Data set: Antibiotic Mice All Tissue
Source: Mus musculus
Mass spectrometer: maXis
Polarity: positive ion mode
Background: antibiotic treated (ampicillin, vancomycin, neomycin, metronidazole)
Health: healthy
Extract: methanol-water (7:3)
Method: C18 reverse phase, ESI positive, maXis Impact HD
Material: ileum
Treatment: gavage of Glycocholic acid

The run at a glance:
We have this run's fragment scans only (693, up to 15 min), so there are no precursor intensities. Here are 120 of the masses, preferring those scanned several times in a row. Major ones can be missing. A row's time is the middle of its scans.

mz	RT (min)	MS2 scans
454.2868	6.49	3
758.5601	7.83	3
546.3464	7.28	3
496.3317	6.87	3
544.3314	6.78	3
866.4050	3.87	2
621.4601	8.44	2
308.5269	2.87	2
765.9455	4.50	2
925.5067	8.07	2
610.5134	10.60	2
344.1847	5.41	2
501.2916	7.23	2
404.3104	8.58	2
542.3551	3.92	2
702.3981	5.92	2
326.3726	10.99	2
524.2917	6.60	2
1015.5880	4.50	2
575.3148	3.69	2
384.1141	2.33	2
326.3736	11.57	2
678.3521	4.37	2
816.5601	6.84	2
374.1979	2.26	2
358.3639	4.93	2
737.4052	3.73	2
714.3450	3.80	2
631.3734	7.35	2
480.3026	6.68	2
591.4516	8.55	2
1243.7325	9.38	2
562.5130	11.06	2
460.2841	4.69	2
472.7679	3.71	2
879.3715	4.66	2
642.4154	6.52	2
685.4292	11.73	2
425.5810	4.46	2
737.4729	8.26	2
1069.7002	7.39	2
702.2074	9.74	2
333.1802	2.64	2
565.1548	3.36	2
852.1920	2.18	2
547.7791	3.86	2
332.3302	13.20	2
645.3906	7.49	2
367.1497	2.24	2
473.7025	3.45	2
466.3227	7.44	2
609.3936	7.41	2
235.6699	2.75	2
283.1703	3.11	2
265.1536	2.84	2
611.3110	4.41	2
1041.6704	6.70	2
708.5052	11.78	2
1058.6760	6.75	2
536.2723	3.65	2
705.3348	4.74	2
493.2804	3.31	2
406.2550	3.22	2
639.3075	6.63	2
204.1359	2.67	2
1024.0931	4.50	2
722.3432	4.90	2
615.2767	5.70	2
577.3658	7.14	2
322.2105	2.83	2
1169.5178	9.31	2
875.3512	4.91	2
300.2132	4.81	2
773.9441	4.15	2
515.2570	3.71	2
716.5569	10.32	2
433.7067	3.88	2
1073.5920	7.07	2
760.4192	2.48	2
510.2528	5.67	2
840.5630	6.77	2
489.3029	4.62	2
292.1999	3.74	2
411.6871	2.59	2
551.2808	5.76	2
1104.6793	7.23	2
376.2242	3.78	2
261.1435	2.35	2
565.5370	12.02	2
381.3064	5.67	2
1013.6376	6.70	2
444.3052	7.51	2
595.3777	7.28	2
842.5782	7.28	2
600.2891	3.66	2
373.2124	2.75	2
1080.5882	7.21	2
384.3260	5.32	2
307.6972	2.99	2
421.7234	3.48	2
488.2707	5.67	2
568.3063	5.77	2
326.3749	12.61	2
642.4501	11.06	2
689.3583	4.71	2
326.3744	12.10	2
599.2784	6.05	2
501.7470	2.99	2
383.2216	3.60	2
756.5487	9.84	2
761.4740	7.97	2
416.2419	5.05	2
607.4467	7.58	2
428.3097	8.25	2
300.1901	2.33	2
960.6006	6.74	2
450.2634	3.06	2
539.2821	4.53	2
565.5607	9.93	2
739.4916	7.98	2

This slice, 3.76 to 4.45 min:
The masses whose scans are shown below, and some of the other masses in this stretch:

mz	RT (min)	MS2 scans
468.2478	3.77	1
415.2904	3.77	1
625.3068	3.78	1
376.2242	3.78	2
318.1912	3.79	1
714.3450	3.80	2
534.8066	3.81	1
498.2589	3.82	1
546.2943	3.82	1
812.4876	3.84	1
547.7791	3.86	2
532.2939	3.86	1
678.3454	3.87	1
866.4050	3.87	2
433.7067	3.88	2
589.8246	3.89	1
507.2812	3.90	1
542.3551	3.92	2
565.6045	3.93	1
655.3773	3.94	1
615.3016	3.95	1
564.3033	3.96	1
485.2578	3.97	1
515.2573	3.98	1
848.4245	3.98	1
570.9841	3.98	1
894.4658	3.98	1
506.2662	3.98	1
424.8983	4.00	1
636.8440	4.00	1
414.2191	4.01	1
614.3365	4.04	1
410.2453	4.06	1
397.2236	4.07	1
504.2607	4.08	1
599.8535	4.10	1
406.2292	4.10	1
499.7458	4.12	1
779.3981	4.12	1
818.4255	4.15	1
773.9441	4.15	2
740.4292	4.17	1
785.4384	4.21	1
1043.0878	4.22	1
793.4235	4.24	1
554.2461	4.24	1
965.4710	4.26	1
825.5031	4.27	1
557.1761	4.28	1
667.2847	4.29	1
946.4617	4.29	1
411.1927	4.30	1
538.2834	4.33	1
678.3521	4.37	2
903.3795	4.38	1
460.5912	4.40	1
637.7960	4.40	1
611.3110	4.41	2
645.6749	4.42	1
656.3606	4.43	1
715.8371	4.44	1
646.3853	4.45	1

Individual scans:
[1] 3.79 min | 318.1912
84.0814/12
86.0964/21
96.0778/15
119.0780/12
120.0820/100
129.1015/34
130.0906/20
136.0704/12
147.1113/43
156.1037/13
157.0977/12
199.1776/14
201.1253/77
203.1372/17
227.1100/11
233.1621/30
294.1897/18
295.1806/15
Fragments with one fitting formula: 147.1113 C6H15N2O2+, 86.0964 C5H12N+, 84.0814 C5H10N+. Often a marker: 86.0964 (leucine or isoleucine immonium); isomers are possible.

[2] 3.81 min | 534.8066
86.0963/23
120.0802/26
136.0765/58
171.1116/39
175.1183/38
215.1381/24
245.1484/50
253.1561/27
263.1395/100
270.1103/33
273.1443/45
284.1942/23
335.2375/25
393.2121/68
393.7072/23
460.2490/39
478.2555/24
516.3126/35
Fragments with one fitting formula: 136.0765 C8H10NO+, 86.0963 C5H12N+. Often a marker: 136.0765 (tyrosine immonium), 86.0963 (leucine or isoleucine immonium); isomers are possible.

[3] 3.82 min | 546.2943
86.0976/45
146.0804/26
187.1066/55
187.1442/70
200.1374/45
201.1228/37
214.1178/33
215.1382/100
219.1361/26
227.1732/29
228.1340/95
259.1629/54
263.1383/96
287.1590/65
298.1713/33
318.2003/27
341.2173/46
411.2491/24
Fragments with one fitting formula: 146.0804 C6H12NO3+.

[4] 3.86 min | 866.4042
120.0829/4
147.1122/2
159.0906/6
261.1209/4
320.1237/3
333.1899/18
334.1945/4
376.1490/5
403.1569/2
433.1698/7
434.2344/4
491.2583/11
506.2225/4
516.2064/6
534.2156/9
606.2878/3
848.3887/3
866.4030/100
Ion formula probably C41H56N9O12+. (p = 0.64).
Fragment ions:
- m/z 147.1122 C6H15N2O2+
- m/z 159.0906 C10H11N2+
- m/z 848.3887 C41H54N9O11+ loss of H2O
- m/z 866.4030 C41H56N9O12+ (precursor)

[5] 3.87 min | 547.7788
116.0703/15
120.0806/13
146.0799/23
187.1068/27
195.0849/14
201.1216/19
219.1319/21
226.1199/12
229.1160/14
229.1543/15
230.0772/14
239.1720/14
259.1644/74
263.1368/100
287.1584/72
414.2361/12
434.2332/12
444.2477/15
Fragments with one fitting formula: 146.0799 C6H12NO3+, 116.0703 C5H10NO2+.

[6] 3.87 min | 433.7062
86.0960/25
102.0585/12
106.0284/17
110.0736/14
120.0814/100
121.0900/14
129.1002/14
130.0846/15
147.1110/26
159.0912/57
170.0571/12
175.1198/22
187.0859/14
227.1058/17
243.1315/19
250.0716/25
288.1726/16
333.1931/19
Fragments with one fitting formula: 159.0912 C10H11N2+, 86.0960 C5H12N+. Often a marker: 159.0912 (tryptophan immonium), 86.0960 (leucine or isoleucine immonium); isomers are possible.

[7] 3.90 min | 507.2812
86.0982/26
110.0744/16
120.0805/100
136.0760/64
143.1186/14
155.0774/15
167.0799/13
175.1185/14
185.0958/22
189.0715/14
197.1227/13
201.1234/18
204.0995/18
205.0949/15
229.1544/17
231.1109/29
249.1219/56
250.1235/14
Ion formula probably C25H39N4O7+. (p = 0.52).
Fragment ions:
- m/z 136.0760 C8H10NO+
- m/z 143.1186 C7H15N2O+
- m/z 167.0799 C8H11N2O2+
- m/z 175.1185 C6H15N4O2+
- m/z 185.0958 C13H13O+
- m/z 197.1227 C5H17N4O4+
- m/z 201.1234 C9H17N2O3+
- m/z 229.1544 C11H21N2O3+
- m/z 231.1109 C13H15N2O2+
- m/z 249.1219 C13H17N2O3+

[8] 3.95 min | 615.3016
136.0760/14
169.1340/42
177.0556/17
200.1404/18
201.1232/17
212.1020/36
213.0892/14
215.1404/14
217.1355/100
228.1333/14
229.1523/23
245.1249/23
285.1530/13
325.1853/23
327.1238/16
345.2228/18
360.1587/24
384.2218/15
Fragments with one fitting formula: 169.1340 C9H17N2O+, 136.0760 C8H10NO+.

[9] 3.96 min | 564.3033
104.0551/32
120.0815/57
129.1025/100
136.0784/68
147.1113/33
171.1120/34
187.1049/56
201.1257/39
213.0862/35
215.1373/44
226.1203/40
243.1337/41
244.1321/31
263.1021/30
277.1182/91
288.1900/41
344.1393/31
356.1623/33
Fragments with one fitting formula: 147.1113 C6H15N2O2+, 129.1025 C6H13N2O+.

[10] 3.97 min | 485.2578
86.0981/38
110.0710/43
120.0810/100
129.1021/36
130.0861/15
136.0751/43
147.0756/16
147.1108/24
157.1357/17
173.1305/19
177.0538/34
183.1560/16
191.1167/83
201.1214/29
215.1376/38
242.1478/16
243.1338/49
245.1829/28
Fragments with one fitting formula: 147.0756 C5H11N2O3+.

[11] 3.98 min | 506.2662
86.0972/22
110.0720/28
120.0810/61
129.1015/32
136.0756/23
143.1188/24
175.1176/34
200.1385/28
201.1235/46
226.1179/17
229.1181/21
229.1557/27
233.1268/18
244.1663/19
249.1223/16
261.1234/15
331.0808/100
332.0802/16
Fragments with one fitting formula: 143.1188 C7H15N2O+, 86.0972 C5H12N+. Often a marker: 86.0972 (leucine or isoleucine immonium); isomers are possible.

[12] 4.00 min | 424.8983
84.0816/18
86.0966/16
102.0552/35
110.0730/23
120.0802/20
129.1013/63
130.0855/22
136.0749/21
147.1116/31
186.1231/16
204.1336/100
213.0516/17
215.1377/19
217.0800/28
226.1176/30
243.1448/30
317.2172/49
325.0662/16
Fragments with one fitting formula: 147.1116 C6H15N2O2+, 102.0552 C4H8NO2+, 86.0966 C5H12N+, 84.0816 C5H10N+. Often a marker: 84.0816 (lysine or pipecolate immonium); isomers are possible.

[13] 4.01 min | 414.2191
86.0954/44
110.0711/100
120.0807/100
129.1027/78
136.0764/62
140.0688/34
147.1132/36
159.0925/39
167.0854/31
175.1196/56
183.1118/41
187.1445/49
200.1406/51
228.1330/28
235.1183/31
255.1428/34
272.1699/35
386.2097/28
Fragments with one fitting formula: 136.0764 C8H10NO+, 129.1027 C6H13N2O+, 86.0954 C5H12N+. Often a marker: 136.0764 (tyrosine immonium), 86.0954 (leucine or isoleucine immonium); isomers are possible.

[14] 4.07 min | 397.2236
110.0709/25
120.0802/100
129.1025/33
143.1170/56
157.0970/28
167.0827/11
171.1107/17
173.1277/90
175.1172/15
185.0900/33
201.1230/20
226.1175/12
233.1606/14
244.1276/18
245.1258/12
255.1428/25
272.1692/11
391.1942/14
No confident match or formula.

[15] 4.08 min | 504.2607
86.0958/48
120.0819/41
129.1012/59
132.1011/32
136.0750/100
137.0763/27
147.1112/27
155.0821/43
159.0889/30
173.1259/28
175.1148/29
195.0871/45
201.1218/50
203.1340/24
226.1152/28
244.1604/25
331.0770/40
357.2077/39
Fragments with one fitting formula: 86.0958 C5H12N+. Often a marker: 86.0958 (leucine or isoleucine immonium); isomers are possible.

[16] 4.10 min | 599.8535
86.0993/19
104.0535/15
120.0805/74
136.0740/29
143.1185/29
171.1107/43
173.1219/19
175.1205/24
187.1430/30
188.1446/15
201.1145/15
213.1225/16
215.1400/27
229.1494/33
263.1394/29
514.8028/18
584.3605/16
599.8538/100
Fragments with one fitting formula: 143.1185 C7H15N2O+.

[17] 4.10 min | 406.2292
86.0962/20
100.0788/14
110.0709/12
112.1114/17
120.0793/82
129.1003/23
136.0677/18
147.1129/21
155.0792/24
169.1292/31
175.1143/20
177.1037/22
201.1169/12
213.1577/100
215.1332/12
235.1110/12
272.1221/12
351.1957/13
Fragments with one fitting formula: 112.1114 C7H14N+, 86.0962 C5H12N+. Often a marker: 86.0962 (leucine or isoleucine immonium); isomers are possible.

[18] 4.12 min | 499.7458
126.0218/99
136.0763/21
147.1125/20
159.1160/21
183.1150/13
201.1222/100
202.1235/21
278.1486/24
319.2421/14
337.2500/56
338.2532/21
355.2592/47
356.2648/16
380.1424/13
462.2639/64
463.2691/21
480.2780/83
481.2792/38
Fragments with one fitting formula: 136.0763 C8H10NO+. Often a marker: 136.0763 (tyrosine immonium); isomers are possible.

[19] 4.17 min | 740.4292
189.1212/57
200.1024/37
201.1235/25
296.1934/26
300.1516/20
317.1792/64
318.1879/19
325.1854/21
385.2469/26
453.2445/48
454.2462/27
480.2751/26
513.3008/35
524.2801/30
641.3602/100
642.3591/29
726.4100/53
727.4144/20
No annotation.

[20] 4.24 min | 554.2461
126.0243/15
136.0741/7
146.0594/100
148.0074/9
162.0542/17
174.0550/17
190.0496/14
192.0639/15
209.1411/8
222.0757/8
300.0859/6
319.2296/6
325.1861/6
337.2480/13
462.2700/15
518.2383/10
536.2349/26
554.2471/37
Losses from the precursor: H2O to 536.2349.

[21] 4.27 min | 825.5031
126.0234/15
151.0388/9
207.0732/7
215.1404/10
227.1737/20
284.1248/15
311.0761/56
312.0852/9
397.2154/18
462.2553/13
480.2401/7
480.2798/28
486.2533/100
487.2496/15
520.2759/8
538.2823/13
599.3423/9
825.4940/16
Ion formula probably C39H69N8O11+. This scan alone may not settle the call. (p = 0.53).
Fragment ions:
- m/z 151.0388 C8H7O3+
- m/z 215.1404 C13H17N3+•

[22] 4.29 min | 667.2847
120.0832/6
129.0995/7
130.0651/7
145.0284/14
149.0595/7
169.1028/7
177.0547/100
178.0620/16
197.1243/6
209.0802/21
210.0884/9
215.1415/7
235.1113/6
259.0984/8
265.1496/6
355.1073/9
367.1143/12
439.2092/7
Ion formula probably C35H43N2O11+. This scan alone may not settle the call. (p = 0.73).
Fragment ions:
- m/z 130.0651 C9H8N+
- m/z 145.0284 C9H5O2+
- m/z 149.0595 C9H9O2+
- m/z 177.0547 C10H9O3+
- m/z 178.0620 C10H10O3+•
- m/z 209.0802 C11H13O4+
- m/z 215.1415 C15H19O+
- m/z 235.1113 C17H15O+
- m/z 355.1073 C22H15N2O3+

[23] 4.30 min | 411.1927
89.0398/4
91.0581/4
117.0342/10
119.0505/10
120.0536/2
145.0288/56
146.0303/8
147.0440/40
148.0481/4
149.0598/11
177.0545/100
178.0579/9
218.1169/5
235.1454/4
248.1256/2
[M+H]+ of C23H26N2O5, probably COc1cc(C=CC(=O)NCCCCNC(=O)C=Cc2ccc(O)cc2)ccc1O. (p = 0.71). Likely class: Cinnamic acids and derivatives.
Structure candidates for C23H26N2O5 [M+H]+, most likely first:
- COc1cc(C=CC(=O)NCCCCNC(=O)C=Cc2ccc(O)cc2)ccc1O, p=71%
- Coumaroyl feruloylputrescine, COc1cc(C=CC(=O)N(CCCCN)C(=O)C=Cc2ccc(O)cc2)ccc1O, p=4%
- none of these, p=25%
Fragment ions:
- m/z 117.0342 C8H5O+
- m/z 145.0288 C9H5O2+
- m/z 147.0440 C9H7O2+ coumaroyl acylium
- m/z 149.0598 C9H9O2+
- m/z 177.0545 C10H9O3+ feruloyl acylium
- m/z 218.1169 C13H16NO2+ (piece *CCCCNC(=O)C=Cc1ccc(O)cc1)

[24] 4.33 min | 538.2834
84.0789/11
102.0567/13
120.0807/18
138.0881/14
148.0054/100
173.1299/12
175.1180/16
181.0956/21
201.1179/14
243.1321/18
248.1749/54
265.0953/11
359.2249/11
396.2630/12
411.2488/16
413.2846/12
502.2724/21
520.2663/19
Likely Taurocholic acid, CC(CCC(=O)NCCS(=O)(=O)O)C1CCC2C3C(O)CC4CC(O)CCC4(C)C3CC(O)C12C or a close isomer (C26H45NO7S, [M+Na]+). (p = 0.76). Likely class: Steroids and steroid derivatives. This scan alone may not settle the call.
Structure candidates for C26H45NO7S [M+Na]+, most likely first:
- Taurocholic acid, CC(CCC(=O)NCCS(=O)(=O)O)C1CCC2C3C(O)CC4CC(O)CCC4(C)C3CC(O)C12C, p=17%
- taurohyocholic acid, CC(CCC(=O)NCCS(=O)(=O)O)C1CCC2C3C(O)C(O)C4CC(O)CCC4(C)C3CCC12C, p=11%
- CC(CCC(=O)NCCS(=O)(=O)O)C1CCC2C3(O)CCC4CC(O)CCC4(C)C3CC(O)C12C, p=5%
- none of these, p=67%
Fragment ions:
- m/z 138.0881 C6H13NNaO+
- m/z 148.0054 C4H6NO3S+
- m/z 359.2249 C19H35O4S+
- m/z 520.2663 C26H43NNaO6S+ loss of H2O

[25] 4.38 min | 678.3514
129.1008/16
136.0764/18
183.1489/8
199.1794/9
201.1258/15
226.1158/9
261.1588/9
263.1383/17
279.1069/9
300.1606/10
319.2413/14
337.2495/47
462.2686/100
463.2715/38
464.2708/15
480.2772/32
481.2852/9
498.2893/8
Tentatively CC(CCC(=O)NCCS(=O)(=O)O)C1CCC2C3C(O)CC4CC(OC5OC(CO)C(O)C(O)C5O)CCC4(C)C3CC(O)C12C or a related isomer (C32H55NO12S, [M+H]+). (p = 0.51).
Fragment ions:
- m/z 136.0764 C8H10NO+
- m/z 201.1258 C14H17O+
- m/z 279.1069 C11H19O8+
- m/z 319.2413 C24H31+
- m/z 337.2495 C24H33O+
- m/z 462.2686 C22H40NO9+

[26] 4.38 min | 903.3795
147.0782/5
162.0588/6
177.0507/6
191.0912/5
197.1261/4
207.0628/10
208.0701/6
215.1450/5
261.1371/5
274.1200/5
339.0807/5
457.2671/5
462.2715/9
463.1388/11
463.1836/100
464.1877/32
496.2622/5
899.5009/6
Ion formula probably C50H48N12NaO4+. (p = 0.59).
Fragment ions:
- m/z 147.0782 C8H12NaO+

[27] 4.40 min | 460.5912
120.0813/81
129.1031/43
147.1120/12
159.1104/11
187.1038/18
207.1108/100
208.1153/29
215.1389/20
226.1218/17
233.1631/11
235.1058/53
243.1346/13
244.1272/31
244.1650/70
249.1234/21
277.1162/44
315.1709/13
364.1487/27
Fragments with one fitting formula: 147.1120 C6H15N2O2+, 129.1031 C6H13N2O+.

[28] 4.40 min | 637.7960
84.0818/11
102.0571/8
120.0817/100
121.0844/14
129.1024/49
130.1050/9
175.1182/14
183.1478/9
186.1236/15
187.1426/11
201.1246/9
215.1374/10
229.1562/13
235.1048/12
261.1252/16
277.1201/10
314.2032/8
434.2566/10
Fragments with one fitting formula: 84.0818 C5H10N+.

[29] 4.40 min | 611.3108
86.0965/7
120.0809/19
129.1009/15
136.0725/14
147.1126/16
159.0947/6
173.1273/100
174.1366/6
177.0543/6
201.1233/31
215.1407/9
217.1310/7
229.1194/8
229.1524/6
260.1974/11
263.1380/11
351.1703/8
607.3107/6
Fragments with one fitting formula: 86.0965 C5H12N+.

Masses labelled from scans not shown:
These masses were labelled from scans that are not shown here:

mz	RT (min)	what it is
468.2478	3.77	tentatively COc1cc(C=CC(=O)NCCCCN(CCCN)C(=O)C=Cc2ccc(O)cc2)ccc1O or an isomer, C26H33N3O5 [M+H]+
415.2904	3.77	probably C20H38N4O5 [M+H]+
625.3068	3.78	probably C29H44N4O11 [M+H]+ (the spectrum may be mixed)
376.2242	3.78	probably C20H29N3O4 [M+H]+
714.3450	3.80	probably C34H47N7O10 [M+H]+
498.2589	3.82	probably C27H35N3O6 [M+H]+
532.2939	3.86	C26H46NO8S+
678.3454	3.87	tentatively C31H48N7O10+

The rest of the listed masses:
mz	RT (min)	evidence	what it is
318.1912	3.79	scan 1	unknown
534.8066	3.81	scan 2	unknown
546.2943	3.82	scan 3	unknown
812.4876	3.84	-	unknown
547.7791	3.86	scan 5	unknown
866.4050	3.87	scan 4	tentatively C41H56N9O12+
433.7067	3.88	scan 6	unknown
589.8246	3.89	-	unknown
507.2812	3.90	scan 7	tentatively C25H39N4O7+
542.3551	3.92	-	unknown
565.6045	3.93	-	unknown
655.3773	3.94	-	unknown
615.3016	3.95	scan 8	unknown
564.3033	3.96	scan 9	unknown
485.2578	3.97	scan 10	unknown
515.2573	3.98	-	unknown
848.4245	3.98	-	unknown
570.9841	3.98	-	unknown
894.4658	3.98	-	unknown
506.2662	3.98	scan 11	unknown
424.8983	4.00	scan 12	unknown
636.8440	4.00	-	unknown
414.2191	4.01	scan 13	unknown
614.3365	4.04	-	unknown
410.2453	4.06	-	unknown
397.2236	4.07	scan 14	unknown
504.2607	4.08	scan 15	unknown
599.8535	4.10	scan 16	unknown
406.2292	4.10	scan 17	unknown
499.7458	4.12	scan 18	unknown
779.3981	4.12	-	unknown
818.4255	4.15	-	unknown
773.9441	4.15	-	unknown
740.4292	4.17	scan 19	unknown
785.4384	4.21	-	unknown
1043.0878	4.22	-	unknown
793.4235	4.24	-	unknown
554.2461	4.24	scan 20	unknown
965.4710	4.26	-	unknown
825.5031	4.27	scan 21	tentatively C39H69N8O11+
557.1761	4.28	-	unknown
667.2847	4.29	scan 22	tentatively C35H43N2O11+
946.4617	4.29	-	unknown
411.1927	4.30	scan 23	likely COc1cc(C=CC(=O)NCCCCNC(=O)C=Cc2ccc(O)cc2)ccc1O, C23H26N2O5 [M+H]+
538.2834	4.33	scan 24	likely Taurocholic acid or an isomer, C26H45NO7S [M+Na]+
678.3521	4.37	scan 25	tentatively CC(CCC(=O)NCCS(=O)(=O)O)C1CCC2C3C(O)CC4CC(OC5OC(CO)C(O)C(O)C5O)CCC4(C)C3CC(O)C12C or an isomer, C32H55NO12S [M+H]+
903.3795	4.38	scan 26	tentatively C50H48N12NaO4+
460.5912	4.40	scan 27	unknown
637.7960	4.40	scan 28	unknown
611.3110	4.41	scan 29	unknown
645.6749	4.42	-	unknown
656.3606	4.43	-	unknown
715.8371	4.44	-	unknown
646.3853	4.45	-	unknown